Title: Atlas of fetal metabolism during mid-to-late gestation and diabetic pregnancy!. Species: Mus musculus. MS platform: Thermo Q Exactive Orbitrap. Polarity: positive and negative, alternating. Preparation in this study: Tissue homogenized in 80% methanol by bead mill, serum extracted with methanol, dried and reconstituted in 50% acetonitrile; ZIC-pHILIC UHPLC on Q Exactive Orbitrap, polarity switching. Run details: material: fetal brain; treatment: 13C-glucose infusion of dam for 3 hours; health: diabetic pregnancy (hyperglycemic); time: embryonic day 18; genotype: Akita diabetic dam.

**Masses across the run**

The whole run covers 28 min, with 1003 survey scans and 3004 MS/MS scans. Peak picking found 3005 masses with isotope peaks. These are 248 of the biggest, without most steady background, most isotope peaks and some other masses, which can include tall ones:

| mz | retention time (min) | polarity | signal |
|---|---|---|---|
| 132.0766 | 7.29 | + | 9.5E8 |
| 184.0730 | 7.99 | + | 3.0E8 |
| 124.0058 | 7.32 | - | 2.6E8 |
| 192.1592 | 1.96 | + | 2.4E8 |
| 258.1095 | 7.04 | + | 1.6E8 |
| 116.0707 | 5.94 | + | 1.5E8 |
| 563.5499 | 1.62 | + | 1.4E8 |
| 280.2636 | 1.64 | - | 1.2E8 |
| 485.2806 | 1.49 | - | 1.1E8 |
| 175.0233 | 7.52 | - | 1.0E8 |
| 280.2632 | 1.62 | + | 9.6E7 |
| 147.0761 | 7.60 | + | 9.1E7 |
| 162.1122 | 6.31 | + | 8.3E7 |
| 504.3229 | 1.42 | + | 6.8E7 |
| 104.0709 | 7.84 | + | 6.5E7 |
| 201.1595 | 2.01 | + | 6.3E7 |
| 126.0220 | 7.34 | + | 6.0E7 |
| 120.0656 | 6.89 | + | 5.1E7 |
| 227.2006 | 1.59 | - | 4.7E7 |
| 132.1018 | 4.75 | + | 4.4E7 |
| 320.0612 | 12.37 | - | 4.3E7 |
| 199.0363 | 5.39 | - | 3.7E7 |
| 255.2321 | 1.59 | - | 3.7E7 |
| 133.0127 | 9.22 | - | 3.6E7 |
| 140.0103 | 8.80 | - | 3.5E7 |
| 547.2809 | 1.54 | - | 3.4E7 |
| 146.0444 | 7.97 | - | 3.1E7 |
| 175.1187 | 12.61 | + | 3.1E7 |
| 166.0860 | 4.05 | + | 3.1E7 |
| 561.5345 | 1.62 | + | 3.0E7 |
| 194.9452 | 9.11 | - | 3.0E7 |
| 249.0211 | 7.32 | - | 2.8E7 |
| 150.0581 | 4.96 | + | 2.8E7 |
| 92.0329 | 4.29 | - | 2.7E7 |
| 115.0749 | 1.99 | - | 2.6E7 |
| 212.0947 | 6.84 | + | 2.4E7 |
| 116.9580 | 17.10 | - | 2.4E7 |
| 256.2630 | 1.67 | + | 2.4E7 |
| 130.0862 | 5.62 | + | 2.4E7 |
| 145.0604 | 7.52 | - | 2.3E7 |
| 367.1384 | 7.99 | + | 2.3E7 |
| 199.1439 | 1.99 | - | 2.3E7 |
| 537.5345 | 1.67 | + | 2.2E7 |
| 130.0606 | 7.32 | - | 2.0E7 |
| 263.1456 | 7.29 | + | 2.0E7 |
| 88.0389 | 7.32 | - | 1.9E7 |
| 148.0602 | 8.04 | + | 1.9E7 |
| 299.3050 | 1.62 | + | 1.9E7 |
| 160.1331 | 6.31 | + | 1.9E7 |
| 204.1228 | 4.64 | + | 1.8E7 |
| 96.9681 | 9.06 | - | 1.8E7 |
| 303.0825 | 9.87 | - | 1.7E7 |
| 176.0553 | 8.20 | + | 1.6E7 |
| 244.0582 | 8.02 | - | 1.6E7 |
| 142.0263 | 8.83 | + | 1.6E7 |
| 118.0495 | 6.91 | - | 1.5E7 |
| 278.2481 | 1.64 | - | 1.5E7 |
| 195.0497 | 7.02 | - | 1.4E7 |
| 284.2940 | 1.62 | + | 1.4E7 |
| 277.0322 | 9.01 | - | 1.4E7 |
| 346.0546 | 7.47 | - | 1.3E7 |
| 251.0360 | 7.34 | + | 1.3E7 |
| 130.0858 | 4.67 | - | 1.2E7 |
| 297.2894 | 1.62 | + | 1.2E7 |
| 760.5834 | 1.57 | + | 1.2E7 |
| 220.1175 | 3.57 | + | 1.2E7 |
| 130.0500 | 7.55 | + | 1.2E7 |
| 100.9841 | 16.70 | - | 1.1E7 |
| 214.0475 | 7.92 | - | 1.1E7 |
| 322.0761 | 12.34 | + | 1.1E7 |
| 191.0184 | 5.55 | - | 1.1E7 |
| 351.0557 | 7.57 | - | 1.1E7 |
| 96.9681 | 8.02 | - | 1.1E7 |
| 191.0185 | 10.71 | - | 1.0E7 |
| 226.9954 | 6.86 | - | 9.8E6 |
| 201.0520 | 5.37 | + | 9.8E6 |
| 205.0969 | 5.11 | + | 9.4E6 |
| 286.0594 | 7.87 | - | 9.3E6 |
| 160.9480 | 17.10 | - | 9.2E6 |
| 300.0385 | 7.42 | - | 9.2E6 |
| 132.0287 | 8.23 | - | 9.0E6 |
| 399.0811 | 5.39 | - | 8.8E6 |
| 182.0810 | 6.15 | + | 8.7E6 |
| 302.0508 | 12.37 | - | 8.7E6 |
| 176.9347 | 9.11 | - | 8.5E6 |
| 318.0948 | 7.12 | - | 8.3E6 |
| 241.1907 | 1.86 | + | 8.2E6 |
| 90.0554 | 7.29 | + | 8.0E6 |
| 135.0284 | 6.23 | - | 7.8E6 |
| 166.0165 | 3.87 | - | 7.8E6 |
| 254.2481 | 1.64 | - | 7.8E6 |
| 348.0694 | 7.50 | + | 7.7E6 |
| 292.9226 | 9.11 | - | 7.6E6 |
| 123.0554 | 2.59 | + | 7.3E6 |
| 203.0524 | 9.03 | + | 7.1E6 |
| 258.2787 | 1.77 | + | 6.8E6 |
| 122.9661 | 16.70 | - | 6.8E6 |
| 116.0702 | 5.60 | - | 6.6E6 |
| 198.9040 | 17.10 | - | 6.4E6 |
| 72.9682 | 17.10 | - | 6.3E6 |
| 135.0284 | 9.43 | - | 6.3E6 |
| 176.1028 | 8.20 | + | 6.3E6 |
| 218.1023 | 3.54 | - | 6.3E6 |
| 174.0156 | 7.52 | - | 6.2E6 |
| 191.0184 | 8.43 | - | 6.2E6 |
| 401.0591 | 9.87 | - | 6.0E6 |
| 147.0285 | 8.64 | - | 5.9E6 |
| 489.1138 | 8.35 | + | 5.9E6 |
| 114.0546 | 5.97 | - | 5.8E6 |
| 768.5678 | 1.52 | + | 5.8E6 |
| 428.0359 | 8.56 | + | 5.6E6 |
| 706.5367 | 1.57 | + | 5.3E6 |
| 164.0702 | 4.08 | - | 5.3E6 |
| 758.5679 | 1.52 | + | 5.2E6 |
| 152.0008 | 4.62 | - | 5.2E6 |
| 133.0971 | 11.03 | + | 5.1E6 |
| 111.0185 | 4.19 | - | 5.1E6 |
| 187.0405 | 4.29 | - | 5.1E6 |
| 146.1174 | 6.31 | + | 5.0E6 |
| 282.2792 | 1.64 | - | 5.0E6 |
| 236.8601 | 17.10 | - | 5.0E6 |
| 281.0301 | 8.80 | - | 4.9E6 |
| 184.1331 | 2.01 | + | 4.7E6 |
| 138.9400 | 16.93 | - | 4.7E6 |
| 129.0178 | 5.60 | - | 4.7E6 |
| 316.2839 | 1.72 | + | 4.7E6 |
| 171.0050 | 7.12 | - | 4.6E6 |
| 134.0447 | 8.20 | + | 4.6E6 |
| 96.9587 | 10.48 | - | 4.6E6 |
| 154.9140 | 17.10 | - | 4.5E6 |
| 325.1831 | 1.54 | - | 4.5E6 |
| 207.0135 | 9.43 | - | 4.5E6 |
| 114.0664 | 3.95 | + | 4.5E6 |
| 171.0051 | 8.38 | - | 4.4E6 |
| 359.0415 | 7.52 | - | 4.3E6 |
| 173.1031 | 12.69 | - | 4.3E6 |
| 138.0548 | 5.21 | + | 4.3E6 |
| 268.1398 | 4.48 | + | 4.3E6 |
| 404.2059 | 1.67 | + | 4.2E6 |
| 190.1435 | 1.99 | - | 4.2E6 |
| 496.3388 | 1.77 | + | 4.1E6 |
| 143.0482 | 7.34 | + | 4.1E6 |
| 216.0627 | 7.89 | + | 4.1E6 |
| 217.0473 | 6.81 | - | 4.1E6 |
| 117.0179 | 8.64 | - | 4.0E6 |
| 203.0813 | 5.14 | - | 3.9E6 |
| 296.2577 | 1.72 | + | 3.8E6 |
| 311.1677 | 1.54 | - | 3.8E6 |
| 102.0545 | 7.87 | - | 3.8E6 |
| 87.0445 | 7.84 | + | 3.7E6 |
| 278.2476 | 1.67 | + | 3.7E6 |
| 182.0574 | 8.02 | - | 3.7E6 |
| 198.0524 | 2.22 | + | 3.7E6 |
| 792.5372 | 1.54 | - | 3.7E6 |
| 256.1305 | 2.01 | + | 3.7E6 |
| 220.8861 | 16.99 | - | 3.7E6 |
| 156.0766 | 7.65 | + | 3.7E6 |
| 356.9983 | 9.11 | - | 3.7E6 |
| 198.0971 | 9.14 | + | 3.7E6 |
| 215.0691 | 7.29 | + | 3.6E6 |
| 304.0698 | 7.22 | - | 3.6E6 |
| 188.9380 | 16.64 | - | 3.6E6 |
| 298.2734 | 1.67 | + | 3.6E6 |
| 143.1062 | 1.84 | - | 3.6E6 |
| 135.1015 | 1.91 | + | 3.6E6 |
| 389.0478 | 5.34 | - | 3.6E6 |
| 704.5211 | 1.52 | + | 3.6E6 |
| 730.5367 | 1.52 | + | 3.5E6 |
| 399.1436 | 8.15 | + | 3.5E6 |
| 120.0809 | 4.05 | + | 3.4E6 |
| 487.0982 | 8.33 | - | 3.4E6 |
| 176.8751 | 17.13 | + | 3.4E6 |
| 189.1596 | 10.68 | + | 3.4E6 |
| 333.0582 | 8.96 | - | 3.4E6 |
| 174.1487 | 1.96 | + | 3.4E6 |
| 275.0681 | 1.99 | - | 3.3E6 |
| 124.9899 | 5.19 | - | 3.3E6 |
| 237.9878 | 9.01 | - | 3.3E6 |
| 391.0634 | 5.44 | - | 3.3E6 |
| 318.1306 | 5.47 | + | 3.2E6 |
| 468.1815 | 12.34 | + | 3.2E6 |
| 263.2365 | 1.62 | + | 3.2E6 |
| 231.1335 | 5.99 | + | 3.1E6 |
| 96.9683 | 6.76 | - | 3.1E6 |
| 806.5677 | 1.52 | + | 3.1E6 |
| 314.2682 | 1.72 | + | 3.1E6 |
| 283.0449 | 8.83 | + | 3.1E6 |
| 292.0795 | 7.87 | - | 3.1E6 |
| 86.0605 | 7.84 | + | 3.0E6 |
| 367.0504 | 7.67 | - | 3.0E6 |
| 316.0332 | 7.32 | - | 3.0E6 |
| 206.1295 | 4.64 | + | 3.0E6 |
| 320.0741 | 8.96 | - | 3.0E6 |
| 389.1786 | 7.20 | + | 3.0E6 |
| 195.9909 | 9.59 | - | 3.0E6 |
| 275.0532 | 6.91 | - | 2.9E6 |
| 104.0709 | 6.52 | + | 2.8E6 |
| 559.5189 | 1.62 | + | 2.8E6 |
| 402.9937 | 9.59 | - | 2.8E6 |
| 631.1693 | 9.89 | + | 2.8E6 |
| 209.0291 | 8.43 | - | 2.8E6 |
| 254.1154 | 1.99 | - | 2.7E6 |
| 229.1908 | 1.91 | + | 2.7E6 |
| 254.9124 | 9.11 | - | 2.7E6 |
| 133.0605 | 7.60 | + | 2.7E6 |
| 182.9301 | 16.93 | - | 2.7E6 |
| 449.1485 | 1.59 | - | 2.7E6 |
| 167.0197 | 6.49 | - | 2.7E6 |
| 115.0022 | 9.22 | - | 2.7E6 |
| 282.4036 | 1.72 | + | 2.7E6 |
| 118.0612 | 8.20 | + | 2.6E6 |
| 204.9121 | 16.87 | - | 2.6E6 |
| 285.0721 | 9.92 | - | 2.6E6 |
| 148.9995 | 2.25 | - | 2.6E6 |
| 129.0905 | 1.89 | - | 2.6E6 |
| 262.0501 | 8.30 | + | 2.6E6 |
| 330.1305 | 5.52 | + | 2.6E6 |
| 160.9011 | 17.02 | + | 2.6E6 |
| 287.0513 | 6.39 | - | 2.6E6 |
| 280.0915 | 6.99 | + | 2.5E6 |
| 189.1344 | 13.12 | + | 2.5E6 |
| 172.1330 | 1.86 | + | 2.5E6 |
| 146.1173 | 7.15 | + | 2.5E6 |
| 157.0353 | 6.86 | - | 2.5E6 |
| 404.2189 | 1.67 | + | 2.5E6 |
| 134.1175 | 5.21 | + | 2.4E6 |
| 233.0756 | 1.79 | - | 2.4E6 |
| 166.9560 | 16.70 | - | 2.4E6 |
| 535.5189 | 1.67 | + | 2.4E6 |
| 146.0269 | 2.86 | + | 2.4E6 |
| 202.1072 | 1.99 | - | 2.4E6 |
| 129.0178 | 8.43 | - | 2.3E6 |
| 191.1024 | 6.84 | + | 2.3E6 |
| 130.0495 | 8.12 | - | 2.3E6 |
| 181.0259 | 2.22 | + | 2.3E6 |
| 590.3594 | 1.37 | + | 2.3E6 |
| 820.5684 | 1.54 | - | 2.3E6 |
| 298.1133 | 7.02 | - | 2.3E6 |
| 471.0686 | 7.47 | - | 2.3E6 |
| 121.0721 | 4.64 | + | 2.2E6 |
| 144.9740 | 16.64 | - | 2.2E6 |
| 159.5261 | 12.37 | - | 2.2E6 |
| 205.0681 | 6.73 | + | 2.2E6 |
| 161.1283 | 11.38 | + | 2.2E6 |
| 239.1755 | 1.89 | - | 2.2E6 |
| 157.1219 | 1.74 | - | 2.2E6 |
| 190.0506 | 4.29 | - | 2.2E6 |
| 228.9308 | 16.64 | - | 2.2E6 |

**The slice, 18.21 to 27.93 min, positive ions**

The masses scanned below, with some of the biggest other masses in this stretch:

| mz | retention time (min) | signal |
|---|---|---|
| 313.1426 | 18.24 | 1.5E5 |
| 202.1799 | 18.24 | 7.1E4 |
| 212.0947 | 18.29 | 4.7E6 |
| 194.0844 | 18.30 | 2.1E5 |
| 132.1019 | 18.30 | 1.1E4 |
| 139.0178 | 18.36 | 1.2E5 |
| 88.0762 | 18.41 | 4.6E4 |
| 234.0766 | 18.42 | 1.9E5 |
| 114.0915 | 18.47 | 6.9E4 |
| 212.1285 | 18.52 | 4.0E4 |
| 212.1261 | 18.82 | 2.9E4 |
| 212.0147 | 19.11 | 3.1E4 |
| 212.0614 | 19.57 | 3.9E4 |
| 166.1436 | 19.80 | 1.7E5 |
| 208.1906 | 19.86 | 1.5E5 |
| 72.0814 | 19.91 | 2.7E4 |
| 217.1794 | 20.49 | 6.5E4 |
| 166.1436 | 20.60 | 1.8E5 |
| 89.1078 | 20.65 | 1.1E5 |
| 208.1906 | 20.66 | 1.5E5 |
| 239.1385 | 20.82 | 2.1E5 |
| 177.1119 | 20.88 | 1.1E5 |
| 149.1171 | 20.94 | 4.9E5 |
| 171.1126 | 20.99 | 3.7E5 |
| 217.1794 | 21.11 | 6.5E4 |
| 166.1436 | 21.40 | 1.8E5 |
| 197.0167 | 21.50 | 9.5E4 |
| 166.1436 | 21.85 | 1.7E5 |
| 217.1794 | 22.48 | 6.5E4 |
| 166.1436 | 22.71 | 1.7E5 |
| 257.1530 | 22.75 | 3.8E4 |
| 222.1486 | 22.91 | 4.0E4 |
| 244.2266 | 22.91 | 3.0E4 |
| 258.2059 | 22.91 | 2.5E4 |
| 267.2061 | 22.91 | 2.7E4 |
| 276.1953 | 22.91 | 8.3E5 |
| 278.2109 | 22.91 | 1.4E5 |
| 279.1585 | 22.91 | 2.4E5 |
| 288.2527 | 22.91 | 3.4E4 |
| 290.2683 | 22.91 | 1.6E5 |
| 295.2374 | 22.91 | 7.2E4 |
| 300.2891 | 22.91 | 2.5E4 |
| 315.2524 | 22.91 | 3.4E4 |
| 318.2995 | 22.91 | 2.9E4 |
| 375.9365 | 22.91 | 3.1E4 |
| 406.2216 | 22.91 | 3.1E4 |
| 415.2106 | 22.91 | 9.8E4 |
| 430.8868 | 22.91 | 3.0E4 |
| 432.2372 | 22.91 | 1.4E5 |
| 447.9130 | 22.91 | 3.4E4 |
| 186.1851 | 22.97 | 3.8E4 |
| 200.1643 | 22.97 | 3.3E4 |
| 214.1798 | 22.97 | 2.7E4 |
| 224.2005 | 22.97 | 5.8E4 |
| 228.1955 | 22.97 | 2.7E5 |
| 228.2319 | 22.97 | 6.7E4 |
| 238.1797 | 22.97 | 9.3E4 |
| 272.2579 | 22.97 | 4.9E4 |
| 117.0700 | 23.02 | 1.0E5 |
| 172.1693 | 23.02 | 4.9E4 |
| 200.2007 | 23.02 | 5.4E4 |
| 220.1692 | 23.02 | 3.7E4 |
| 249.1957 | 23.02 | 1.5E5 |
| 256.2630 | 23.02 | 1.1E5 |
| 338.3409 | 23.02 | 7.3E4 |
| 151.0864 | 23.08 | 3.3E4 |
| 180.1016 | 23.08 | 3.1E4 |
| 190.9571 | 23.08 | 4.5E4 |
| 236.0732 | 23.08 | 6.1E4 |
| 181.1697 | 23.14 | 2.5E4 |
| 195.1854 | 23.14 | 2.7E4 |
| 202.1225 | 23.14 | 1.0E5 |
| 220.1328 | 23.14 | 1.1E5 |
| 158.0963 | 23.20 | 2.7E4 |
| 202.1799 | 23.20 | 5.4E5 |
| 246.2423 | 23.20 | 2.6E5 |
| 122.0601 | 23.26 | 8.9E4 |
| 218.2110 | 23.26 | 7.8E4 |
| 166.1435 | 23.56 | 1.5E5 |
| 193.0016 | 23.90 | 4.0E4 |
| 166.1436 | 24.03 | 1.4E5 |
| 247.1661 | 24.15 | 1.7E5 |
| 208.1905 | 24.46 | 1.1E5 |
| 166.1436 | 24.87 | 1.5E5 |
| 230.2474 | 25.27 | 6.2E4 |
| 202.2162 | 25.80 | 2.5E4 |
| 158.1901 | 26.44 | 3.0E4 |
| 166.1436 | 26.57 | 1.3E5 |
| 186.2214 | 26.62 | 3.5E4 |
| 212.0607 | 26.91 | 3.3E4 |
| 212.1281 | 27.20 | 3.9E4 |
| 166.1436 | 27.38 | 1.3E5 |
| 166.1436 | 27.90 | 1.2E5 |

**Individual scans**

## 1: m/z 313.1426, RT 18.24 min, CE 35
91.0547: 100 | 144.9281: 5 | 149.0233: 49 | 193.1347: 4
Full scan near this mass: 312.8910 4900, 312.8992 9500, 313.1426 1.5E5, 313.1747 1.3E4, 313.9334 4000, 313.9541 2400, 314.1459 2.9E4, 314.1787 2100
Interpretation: Likely Benzyl butyl phthalate, CCCCOC(=O)c1ccccc1C(=O)OCc1ccccc1 or a close isomer (C19H20O4, [M+H]+). Class: Benzene and substituted derivatives.
Peak assignments: 149.0233 C8H5O3+ (C11H16O lost) | 91.0547 C7H7+

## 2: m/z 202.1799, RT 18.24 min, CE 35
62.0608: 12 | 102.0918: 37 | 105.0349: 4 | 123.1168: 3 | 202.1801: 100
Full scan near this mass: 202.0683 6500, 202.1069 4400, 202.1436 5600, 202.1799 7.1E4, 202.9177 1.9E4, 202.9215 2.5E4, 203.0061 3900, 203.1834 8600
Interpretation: [M+H]+ of C11H23NO2, probably 4-Hydroxy-1-(2-hydroxyethyl)-2,2,6,6-tetramethylpiperidine, CC1(C)CC(O)CC(C)(C)N1CCO. Class: Piperidines.
Peak assignments: 202.1801 C11H24NO2+ (precursor) | 123.1168 C9H15+ | 102.0918 C5H12NO+ (C6H12O lost) | 62.0608 C2H8NO+ (C9H16O lost)
Structure candidates for C11H23NO2 [M+H]+, most likely first: 4-Hydroxy-1-(2-hydroxyethyl)-2,2,6,6-tetramethylpiperidine, CC1(C)CC(O)CC(C)(C)N1CCO, p=78% | 1-(2-hydroxyethyl)-2,2,5,6-tetramethylpiperidin-4-ol, CC1C(O)CC(C)(C)N(CCO)C1C, p=4% | 1-(2-hydroxyethyl)-2,2,5,5-tetramethylpiperidin-4-ol, CC1(C)CN(CCO)C(C)(C)CC1O, p=4% | not listed, p=14%

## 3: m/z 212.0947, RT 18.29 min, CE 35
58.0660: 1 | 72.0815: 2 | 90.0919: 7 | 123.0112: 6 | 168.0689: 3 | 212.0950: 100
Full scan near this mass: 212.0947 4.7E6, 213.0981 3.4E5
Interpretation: Ion formula C7H18NO4S+; adduct and structure open. Class: Organic sulfonic acids and derivatives.
Peak assignments: 212.0950 C7H18NO4S+ (precursor) | 168.0689 C5H14NO3S+ (C2H4O lost) | 123.0112 C3H7O3S+ (C4H11NO lost) | 90.0919 C4H12NO+ (C3H6O3S lost) | 72.0815 C4H10N+ (C3H8O4S lost) | 58.0660 C3H8N+ (C4H10O4S lost)

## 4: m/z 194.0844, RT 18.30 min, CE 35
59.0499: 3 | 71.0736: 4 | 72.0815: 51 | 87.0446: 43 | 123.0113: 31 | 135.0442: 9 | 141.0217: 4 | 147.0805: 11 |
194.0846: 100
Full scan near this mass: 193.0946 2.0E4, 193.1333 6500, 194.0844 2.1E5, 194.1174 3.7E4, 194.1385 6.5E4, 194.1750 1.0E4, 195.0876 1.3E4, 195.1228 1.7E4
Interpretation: C7H16NO3S+; most likely C7H17NO4S as [M+H-H2O]+. No structure assigned. A better scan would help confirm this.
Peak assignments: 194.0846 C7H16NO3S+ (precursor) | 123.0113 C3H7O3S+ (C4H9N lost) | 87.0446 C4H7O2+ (C3H9NOS lost) | 72.0815 C4H10N+ (C3H6O3S lost) | 59.0499 C3H7O+ (C4H9NO2S lost)
Structure candidates for C7H17NO4S [M+H-H2O]+, most likely first: 3-[2-hydroxypropyl(methyl)amino]propane-1-sulfonic acid, CC(O)CN(C)CCCS(=O)(=O)O, p=32% | not listed, p=68%

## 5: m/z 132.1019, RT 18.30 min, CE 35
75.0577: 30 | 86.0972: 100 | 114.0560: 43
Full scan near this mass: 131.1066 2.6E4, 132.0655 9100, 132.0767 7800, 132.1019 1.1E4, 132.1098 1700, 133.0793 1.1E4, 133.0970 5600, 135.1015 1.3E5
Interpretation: C6H14NO2+; most likely C6H13NO2 as [M+H]+. No structure assigned. Class: Carboxylic acids and derivatives. The spectrum may be mixed.
Peak assignments: 86.0972 C5H12N+ (CH2O2 lost)
Structure candidates for C6H13NO2 [M+H]+, most likely first: Isoleucine, CCC(C)C(N)C(=O)O, p=27% | Leucine, CC(C)CC(N)C(=O)O, p=6% | not listed, p=67%

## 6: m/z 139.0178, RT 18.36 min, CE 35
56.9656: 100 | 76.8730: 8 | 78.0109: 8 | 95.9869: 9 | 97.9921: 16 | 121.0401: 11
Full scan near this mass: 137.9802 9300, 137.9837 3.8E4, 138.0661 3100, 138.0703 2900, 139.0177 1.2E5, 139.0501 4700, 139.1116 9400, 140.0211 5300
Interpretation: Probably not a sample metabolite as such: calcium adduct ion, CaC4H7N2O+. A better scan would help confirm this.

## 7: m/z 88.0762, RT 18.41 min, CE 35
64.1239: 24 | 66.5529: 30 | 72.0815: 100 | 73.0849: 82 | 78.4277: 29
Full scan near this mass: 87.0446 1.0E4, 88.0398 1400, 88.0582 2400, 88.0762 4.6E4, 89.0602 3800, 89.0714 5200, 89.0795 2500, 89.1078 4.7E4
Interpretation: Ion formula C4H10NO+; adduct and structure open. A better scan would help confirm this. Much of the strong signal is not assigned to this ion.

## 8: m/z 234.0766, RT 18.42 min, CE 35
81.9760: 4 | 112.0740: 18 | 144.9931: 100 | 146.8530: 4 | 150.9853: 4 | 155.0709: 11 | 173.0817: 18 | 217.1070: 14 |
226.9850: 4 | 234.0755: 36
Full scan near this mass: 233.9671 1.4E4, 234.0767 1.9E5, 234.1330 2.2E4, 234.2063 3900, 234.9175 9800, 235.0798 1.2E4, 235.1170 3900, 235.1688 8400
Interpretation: Tentatively C[N+](C)(CCO)CCCS(=O)(=O)[O-] (C7H17NO4S, [M+Na]+). Class: Organic sulfonic acids and derivatives.
Peak assignments: 234.0755 C7H17NNaO4S+ (precursor) | 144.9931 C3H6NaO3S+ (C4H11NO lost) | 112.0740 C4H11NNaO+ (C3H6O3S lost)
Structure candidates for C7H17NO4S [M+Na]+, most likely first: C[N+](C)(CCO)CCCS(=O)(=O)[O-], p=59% | not listed, p=41%

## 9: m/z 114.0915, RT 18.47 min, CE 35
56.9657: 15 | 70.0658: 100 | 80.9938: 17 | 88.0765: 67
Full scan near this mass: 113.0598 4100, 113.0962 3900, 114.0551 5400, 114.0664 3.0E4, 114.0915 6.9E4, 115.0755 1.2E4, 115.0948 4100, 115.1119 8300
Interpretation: Ion formula C6H12NO+; adduct and structure open.
Peak assignments: 88.0765 C4H10NO+ (C2H2 lost) | 70.0658 C4H8N+ (C2H4O lost)

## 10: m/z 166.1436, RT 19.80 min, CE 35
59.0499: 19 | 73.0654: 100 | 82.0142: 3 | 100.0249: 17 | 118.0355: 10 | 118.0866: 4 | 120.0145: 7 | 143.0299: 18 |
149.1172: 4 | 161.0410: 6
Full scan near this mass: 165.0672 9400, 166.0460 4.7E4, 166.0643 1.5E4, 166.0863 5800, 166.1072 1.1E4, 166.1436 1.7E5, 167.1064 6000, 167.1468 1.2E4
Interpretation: C7H20NO3+; most likely C7H16O3 as [M+NH4]+. No structure assigned. Class: Organooxygen compounds.
Peak assignments: 149.1172 C7H17O3+ (NH3 lost) | 73.0654 C4H9O+ | 59.0499 C3H7O+
Structure candidates for C7H16O3 [M+NH4]+, most likely first: 1-(1-methoxypropan-2-yloxy)propan-2-ol, COCC(C)OCC(C)O, p=20% | not listed, p=80%

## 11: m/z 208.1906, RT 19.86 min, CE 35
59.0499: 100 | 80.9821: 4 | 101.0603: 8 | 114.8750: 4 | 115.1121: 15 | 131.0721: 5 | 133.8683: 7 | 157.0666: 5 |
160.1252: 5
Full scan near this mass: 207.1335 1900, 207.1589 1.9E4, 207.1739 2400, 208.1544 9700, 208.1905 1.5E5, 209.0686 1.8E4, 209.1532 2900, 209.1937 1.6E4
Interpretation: C10H26NO3+; most likely C10H22O3 as [M+NH4]+. No structure assigned. Class: Organooxygen compounds. A better scan would help confirm this.
Peak assignments: 115.1121 C7H15O+ | 101.0603 C5H9O2+ | 59.0499 C3H7O+

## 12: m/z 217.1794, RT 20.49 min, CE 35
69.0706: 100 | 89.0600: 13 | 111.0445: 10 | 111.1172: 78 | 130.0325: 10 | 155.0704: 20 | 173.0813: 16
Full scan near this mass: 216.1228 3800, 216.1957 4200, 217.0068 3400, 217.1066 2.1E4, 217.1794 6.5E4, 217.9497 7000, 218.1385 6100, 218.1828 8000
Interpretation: C12H25O3+; most likely C12H24O3 as [M+H]+. No structure assigned.
Peak assignments: 111.1172 C8H15+ (C4H10O3 lost) | 69.0706 C5H9+ (C7H16O3 lost)
Structure candidates for C12H24O3 [M+H]+, most likely first: CC(C)C(=O)OCC(C)(C)C(O)C(C)C, p=32% | CCCCCC(O)CCOC(=O)C(C)C (in silico), p=4% | Propanoic acid, 2-methyl-, 2-ethyl-3-hydroxyhexyl ester, CCCC(O)C(CC)COC(=O)C(C)C, p=4% | (2-ethyl-5-hydroxyhexyl) 2-methylpropanoate, CCC(CCC(C)O)COC(=O)C(C)C, p=4% | not listed, p=56%

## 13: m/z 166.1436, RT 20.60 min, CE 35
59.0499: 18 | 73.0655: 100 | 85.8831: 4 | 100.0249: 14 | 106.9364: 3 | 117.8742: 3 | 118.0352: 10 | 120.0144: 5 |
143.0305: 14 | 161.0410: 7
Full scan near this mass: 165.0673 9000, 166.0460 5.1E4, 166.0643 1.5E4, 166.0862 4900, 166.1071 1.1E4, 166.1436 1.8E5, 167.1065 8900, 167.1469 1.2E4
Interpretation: C7H20NO3+; most likely C7H16O3 as [M+NH4]+. No structure assigned. Class: Organooxygen compounds.
Peak assignments: 73.0655 C4H9O+ | 59.0499 C3H7O+
Structure candidates for C7H16O3 [M+NH4]+, most likely first: 1-(1-methoxypropan-2-yloxy)propan-2-ol, COCC(C)OCC(C)O, p=20% | not listed, p=80%

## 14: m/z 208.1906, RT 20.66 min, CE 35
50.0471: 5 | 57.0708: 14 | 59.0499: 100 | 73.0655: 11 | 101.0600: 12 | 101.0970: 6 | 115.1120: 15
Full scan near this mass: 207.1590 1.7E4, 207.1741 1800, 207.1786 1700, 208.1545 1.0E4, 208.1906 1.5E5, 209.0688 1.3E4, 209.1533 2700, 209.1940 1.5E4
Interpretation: C10H26NO3+; most likely C10H22O3 as [M+NH4]+. No structure assigned. Class: Organooxygen compounds.
Peak assignments: 115.1120 C7H15O+ | 101.0970 C6H13O+ | 101.0600 C5H9O2+ | 73.0655 C4H9O+ | 59.0499 C3H7O+ | 57.0708 C4H9+

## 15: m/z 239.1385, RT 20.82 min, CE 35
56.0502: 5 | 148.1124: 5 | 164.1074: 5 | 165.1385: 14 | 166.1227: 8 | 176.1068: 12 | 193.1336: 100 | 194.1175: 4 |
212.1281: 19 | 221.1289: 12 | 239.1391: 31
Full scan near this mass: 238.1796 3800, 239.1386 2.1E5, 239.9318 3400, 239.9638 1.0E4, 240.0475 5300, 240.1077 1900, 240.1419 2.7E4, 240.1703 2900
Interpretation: Ion formula C12H19N2O3+; adduct and structure open. Class: Carboxylic acids and derivatives.
Peak assignments: 239.1391 C12H19N2O3+ (precursor) | 221.1289 C12H17N2O2+ (H2O lost) | 212.1281 C11H18NO3+ (HCN lost) | 194.1175 C11H16NO2+ (CH3NO lost) | 193.1336 C11H17N2O+ (CH2O2 lost) | 176.1068 C11H14NO+ (CH5NO2 lost) | 166.1227 C10H16NO+ (C2H3NO2 lost) | 165.1385 C10H17N2+ (C2H2O3 lost) | 164.1074 C10H14NO+ (C2H5NO2 lost) | 148.1124 C10H14N+ (C2H5NO3 lost) | 56.0502 C3H6N+ (C9H13NO3 lost)
Structure candidates for C12H18N2O3 [M+H]+, most likely first: O=C(O)C1C2CNCC(C2)C2CCCC(=O)N21, p=4% | 2-amino-6-(2-formyl-5-methylpyrrol-1-yl)hexanoic acid, Cc1ccc(C=O)n1CCCCC(N)C(=O)O (in silico), p=4% | O=C(O)C1CC2(CN1)CC1(CCCC1)NC2=O, p=3% | not listed, p=89%

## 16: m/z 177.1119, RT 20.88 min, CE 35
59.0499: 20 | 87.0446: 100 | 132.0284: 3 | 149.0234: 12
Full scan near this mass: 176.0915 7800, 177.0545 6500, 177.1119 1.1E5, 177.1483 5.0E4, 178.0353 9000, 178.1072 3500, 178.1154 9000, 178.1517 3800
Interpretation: C8H17O4+; most likely C8H16O4 as [M+H]+. No structure assigned.
Peak assignments: 87.0446 C4H7O2+ (C4H10O2 lost) | 59.0499 C3H7O+ (C5H10O3 lost)

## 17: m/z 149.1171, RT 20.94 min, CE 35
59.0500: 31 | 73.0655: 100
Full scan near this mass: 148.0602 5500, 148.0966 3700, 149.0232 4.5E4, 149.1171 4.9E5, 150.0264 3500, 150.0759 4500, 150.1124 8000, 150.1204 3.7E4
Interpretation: C7H17O3+; most likely C7H16O3 as [M+H]+. No structure assigned. Class: Organooxygen compounds.
Peak assignments: 73.0655 C4H9O+ (C3H8O2 lost) | 59.0500 C3H7O+ (C4H10O2 lost)
Structure candidates for C7H16O3 [M+H]+, most likely first: 1-(1-methoxypropan-2-yloxy)propan-2-ol, COCC(C)OCC(C)O, p=21% | 2-(2-methoxypropoxy)propan-1-ol, COC(C)COC(C)CO, p=3% | not listed, p=76%

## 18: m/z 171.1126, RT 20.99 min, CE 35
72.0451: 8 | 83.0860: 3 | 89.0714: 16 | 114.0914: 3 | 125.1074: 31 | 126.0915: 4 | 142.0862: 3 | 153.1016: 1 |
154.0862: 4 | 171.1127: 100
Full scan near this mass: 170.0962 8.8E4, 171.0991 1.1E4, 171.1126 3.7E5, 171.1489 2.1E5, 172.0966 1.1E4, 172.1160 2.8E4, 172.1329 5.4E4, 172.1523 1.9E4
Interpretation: Ion formula C8H15N2O2+; adduct and structure open.
Peak assignments: 171.1127 C8H15N2O2+ (precursor) | 154.0862 C8H12NO2+ (NH3 lost) | 153.1016 C8H13N2O+ (H2O lost) | 142.0862 C7H12NO2+ (CH3N lost) | 126.0915 C7H12NO+ (CH3NO lost) | 125.1074 C7H13N2+ (CH2O2 lost) | 114.0914 C6H12NO+ (C2H3NO lost) | 89.0714 C3H9N2O+ (C5H6O lost) | 83.0860 C6H11+ (C2H4N2O2 lost) | 72.0451 C3H6NO+ (C5H9NO lost)
Structure candidates for C8H14N2O2 [M+H]+, most likely first: 1,5-diazecane-2,6-dione, O=C1CCCCNC(=O)CCN1, p=10% | not listed, p=90%

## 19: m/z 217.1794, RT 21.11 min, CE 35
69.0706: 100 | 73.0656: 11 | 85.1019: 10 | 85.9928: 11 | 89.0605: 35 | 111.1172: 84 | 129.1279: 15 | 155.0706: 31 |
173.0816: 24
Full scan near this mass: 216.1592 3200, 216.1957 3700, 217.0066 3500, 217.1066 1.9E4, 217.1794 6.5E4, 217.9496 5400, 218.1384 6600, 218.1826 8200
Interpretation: C12H25O3+; most likely C12H24O3 as [M+H]+. No structure assigned.
Peak assignments: 129.1279 C8H17O+ (C4H8O2 lost) | 111.1172 C8H15+ (C4H10O3 lost) | 85.1019 C6H13+ (C6H12O3 lost) | 73.0656 C4H9O+ (C8H16O2 lost) | 69.0706 C5H9+ (C7H16O3 lost)
Structure candidates for C12H24O3 [M+H]+, most likely first: CC(C)C(=O)OCC(C)(C)C(O)C(C)C, p=32% | CCCCCC(O)CCOC(=O)C(C)C (in silico), p=4% | Propanoic acid, 2-methyl-, 2-ethyl-3-hydroxyhexyl ester, CCCC(O)C(CC)COC(=O)C(C)C, p=4% | (2-ethyl-5-hydroxyhexyl) 2-methylpropanoate, CCC(CCC(C)O)COC(=O)C(C)C, p=4% | not listed, p=56%

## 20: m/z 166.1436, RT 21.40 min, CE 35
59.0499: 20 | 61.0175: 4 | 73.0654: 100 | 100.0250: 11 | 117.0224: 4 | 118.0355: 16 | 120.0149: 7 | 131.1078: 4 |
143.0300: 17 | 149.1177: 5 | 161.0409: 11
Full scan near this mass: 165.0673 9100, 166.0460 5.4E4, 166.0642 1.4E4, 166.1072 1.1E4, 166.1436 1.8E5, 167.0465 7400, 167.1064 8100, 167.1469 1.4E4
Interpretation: C7H20NO3+; most likely C7H16O3 as [M+NH4]+. No structure assigned. Class: Organooxygen compounds.
Peak assignments: 149.1177 C7H17O3+ (NH3 lost) | 131.1078 C7H15O2+ (H2O + NH3 lost) | 73.0654 C4H9O+ | 59.0499 C3H7O+
Structure candidates for C7H16O3 [M+NH4]+, most likely first: 1-(1-methoxypropan-2-yloxy)propan-2-ol, COCC(C)OCC(C)O, p=20% | not listed, p=80%

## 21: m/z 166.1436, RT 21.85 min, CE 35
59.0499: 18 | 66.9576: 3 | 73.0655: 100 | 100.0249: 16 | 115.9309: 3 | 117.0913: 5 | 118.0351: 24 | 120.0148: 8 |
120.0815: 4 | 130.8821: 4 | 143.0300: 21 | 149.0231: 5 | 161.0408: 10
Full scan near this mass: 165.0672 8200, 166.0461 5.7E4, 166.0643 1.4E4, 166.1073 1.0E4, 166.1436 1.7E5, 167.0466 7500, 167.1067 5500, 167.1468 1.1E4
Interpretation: C7H20NO3+; most likely C7H16O3 as [M+NH4]+. No structure assigned. Class: Organooxygen compounds.
Peak assignments: 117.0913 C6H13O2+ | 73.0655 C4H9O+ | 59.0499 C3H7O+
Structure candidates for C7H16O3 [M+NH4]+, most likely first: 1-(1-methoxypropan-2-yloxy)propan-2-ol, COCC(C)OCC(C)O, p=20% | not listed, p=80%

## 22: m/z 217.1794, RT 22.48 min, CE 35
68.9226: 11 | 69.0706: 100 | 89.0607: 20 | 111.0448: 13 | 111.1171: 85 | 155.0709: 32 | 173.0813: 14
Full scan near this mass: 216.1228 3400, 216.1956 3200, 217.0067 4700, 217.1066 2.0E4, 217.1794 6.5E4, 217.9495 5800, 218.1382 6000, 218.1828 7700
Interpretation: C12H25O3+; most likely C12H24O3 as [M+H]+. No structure assigned.
Peak assignments: 111.1171 C8H15+ (C4H10O3 lost) | 69.0706 C5H9+ (C7H16O3 lost)
Structure candidates for C12H24O3 [M+H]+, most likely first: CC(C)C(=O)OCC(C)(C)C(O)C(C)C, p=32% | CCCCCC(O)CCOC(=O)C(C)C (in silico), p=4% | Propanoic acid, 2-methyl-, 2-ethyl-3-hydroxyhexyl ester, CCCC(O)C(CC)COC(=O)C(C)C, p=4% | (2-ethyl-5-hydroxyhexyl) 2-methylpropanoate, CCC(CCC(C)O)COC(=O)C(C)C, p=4% | not listed, p=56%

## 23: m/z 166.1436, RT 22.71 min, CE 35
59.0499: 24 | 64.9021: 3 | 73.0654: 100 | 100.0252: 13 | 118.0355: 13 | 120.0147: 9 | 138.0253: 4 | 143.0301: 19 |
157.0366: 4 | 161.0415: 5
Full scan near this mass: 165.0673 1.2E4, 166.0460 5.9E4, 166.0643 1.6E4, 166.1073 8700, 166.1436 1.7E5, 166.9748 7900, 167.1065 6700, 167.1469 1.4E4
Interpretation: C7H20NO3+; most likely C7H16O3 as [M+NH4]+. No structure assigned. Class: Organooxygen compounds.
Peak assignments: 73.0654 C4H9O+ | 59.0499 C3H7O+
Structure candidates for C7H16O3 [M+NH4]+, most likely first: 1-(1-methoxypropan-2-yloxy)propan-2-ol, COCC(C)OCC(C)O, p=20% | not listed, p=80%

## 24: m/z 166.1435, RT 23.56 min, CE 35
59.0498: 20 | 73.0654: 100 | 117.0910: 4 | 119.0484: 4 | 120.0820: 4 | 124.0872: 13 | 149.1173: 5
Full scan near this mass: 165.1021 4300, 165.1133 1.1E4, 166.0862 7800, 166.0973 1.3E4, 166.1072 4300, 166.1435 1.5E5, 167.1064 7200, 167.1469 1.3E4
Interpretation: C7H20NO3+; most likely C7H16O3 as [M+NH4]+. No structure assigned. Class: Organooxygen compounds.
Peak assignments: 149.1173 C7H17O3+ (NH3 lost) | 73.0654 C4H9O+ | 59.0498 C3H7O+

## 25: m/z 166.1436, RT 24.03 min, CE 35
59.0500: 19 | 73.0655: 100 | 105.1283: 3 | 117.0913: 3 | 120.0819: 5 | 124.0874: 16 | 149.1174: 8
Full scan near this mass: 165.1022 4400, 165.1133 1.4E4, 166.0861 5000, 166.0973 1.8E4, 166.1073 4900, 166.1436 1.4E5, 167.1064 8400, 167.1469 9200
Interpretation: C7H20NO3+; most likely C7H16O3 as [M+NH4]+. No structure assigned. Class: Organooxygen compounds.
Peak assignments: 149.1174 C7H17O3+ (NH3 lost) | 73.0655 C4H9O+ | 59.0500 C3H7O+

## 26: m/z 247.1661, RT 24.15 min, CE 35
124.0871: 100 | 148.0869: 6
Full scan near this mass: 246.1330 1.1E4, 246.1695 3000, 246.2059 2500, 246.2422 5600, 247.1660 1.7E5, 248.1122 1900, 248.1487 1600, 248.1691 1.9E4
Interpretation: Ion formula C12H19N6+; adduct and structure open. Another ion of the same compound would help confirm this.
Peak assignments: 148.0869 C8H10N3+ (C4H9N3 lost) | 124.0871 C6H10N3+ (C6H9N3 lost)

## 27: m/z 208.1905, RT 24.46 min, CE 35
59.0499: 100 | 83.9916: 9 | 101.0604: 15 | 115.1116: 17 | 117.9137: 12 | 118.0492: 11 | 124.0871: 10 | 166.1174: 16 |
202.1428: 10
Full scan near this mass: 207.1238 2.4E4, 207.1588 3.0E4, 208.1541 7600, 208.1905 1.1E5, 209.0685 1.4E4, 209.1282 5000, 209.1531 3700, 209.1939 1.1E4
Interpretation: C10H26NO3+; most likely C10H22O3 as [M+NH4]+. No structure assigned. Class: Organooxygen compounds. A better scan would help confirm this.
Peak assignments: 115.1116 C7H15O+ | 101.0604 C5H9O2+ | 59.0499 C3H7O+

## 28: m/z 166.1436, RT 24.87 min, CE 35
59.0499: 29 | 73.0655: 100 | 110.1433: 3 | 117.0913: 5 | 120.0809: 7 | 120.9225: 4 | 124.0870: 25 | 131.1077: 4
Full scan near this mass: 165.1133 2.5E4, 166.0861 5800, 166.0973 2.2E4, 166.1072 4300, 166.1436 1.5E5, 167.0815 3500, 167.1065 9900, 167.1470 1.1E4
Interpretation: C7H20NO3+; most likely C7H16O3 as [M+NH4]+. No structure assigned. Class: Organooxygen compounds.
Peak assignments: 117.0913 C6H13O2+ | 73.0655 C4H9O+ | 59.0499 C3H7O+

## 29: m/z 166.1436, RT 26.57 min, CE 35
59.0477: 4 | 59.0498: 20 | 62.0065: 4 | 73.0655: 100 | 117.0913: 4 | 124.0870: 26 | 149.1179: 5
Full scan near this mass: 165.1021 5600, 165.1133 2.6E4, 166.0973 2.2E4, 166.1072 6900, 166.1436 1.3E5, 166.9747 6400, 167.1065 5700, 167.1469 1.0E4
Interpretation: C7H20NO3+; most likely C7H16O3 as [M+NH4]+. No structure assigned. Class: Organooxygen compounds.
Peak assignments: 149.1179 C7H17O3+ (NH3 lost) | 73.0655 C4H9O+ | 59.0498 C3H7O+

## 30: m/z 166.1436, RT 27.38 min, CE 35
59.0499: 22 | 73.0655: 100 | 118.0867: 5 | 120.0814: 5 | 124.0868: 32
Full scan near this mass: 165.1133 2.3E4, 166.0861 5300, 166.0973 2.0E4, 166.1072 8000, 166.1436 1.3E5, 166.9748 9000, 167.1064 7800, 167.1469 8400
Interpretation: C7H20NO3+; most likely C7H16O3 as [M+NH4]+. No structure assigned. Class: Organooxygen compounds.
Peak assignments: 73.0655 C4H9O+ | 59.0499 C3H7O+

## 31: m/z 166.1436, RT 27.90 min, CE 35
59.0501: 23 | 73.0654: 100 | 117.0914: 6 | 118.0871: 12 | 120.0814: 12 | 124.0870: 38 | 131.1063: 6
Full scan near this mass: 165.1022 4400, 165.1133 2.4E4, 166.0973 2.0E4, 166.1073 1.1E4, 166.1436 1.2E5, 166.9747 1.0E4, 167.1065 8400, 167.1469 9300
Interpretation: C7H20NO3+; most likely C7H16O3 as [M+NH4]+. No structure assigned. Class: Organooxygen compounds.
Peak assignments: 131.1063 C7H15O2+ (H2O + NH3 lost) | 117.0914 C6H13O2+ | 73.0654 C4H9O+ | 59.0501 C3H7O+

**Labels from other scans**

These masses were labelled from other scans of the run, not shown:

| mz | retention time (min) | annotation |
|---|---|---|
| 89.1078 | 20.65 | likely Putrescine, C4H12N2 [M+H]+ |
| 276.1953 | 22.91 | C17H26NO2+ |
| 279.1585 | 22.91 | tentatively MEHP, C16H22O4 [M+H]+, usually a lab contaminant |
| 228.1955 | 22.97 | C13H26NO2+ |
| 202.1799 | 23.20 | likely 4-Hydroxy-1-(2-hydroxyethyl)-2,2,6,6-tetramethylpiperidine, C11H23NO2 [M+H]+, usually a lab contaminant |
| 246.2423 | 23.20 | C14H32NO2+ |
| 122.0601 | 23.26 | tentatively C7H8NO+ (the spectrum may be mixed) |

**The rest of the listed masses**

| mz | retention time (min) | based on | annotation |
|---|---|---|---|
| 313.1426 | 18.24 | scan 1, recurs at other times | likely Benzyl butyl phthalate or an isomer, C19H20O4 [M+H]+, usually a lab contaminant (perhaps background, or a peak's tail) |
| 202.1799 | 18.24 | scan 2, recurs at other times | likely 4-Hydroxy-1-(2-hydroxyethyl)-2,2,6,6-tetramethylpiperidine, C11H23NO2 [M+H]+, usually a lab contaminant (perhaps background, or a peak's tail) |
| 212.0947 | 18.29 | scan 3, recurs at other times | C7H18NO4S+ (perhaps background, or a peak's tail) |
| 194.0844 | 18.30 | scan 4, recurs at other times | probably C7H17NO4S [M+H-H2O]+ (perhaps background, or a peak's tail) |
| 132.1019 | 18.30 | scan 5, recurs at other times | probably C6H13NO2 [M+H]+ (the spectrum may be mixed) (perhaps background, or a peak's tail) |
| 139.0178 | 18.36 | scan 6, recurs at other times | probably a calcium adduct ion (perhaps background, or a peak's tail) |
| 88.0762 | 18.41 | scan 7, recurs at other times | probably C4H10NO+ (the spectrum may be mixed) (perhaps background, or a peak's tail) |
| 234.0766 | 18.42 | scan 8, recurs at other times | tentatively C[N+](C)(CCO)CCCS(=O)(=O)[O-], C7H17NO4S [M+Na]+, usually a lab contaminant (perhaps background, or a peak's tail) |
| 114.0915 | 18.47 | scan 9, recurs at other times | C6H12NO+ (perhaps background, or a peak's tail) |
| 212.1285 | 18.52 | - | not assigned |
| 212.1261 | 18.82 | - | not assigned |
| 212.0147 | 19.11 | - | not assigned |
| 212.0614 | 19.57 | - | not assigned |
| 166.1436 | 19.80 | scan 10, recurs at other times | probably C7H16O3 [M+NH4]+ (perhaps background, or a peak's tail) |
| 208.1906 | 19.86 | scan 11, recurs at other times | probably C10H22O3 [M+NH4]+ (perhaps background, or a peak's tail) |
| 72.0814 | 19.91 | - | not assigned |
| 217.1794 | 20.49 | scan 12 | probably C12H24O3 [M+H]+ |
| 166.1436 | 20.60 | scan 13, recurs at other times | probably C7H16O3 [M+NH4]+ (perhaps background, or a peak's tail) |
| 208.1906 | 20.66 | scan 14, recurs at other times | probably C10H22O3 [M+NH4]+ (perhaps background, or a peak's tail) |
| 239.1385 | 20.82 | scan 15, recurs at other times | C12H19N2O3+ (perhaps background, or a peak's tail) |
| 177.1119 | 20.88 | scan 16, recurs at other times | probably C8H16O4 [M+H]+ (perhaps background, or a peak's tail) |
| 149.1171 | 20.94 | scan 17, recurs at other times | probably C7H16O3 [M+H]+ (perhaps background, or a peak's tail) |
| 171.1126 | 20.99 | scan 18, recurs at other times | C8H15N2O2+ (perhaps background, or a peak's tail) |
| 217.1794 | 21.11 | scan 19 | probably C12H24O3 [M+H]+ |
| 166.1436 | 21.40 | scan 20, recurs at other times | probably C7H16O3 [M+NH4]+ (perhaps background, or a peak's tail) |
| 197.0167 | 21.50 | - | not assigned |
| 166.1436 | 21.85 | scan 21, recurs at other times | probably C7H16O3 [M+NH4]+ (perhaps background, or a peak's tail) |
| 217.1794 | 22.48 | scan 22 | probably C12H24O3 [M+H]+ |
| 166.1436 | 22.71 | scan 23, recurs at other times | probably C7H16O3 [M+NH4]+ (perhaps background, or a peak's tail) |
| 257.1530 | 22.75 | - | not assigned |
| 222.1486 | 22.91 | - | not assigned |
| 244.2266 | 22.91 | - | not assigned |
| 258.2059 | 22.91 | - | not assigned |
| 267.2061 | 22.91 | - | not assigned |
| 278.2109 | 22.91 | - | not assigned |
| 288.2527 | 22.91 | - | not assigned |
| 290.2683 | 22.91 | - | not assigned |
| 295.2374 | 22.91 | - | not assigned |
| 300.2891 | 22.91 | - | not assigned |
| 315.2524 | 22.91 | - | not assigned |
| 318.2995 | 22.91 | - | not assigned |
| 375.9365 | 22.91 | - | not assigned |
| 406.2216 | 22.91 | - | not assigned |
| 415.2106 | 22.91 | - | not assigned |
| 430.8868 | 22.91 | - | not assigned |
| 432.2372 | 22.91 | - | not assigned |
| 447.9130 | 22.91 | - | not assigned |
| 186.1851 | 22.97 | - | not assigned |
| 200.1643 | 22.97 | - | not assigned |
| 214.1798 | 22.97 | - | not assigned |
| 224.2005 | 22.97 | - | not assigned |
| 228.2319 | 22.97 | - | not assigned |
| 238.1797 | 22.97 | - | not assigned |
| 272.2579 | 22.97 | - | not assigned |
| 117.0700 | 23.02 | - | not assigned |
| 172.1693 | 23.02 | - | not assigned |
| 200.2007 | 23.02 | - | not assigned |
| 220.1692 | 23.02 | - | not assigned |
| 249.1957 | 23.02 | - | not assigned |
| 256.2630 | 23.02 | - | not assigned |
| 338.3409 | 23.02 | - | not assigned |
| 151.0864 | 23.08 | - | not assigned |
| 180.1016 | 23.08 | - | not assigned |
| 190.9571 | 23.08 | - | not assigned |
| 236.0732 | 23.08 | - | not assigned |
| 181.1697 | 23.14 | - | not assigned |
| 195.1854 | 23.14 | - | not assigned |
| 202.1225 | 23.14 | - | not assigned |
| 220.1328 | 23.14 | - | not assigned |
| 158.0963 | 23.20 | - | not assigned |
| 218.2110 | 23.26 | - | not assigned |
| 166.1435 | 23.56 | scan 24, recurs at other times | probably C7H16O3 [M+NH4]+ (perhaps background, or a peak's tail) |
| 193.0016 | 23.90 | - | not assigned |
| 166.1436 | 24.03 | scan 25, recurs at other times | probably C7H16O3 [M+NH4]+ (perhaps background, or a peak's tail) |
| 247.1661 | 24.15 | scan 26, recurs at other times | probably C12H19N6+ (perhaps background, or a peak's tail) |
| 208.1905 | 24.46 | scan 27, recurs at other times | probably C10H22O3 [M+NH4]+ (perhaps background, or a peak's tail) |
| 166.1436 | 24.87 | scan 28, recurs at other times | probably C7H16O3 [M+NH4]+ (perhaps background, or a peak's tail) |
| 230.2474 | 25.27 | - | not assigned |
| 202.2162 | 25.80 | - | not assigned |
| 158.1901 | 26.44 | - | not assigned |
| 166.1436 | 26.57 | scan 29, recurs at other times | probably C7H16O3 [M+NH4]+ (perhaps background, or a peak's tail) |
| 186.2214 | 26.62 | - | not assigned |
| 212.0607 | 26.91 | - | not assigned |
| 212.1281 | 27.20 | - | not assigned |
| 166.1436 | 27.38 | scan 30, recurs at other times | probably C7H16O3 [M+NH4]+ (perhaps background, or a peak's tail) |
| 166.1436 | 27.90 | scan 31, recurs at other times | probably C7H16O3 [M+NH4]+ (perhaps background, or a peak's tail) |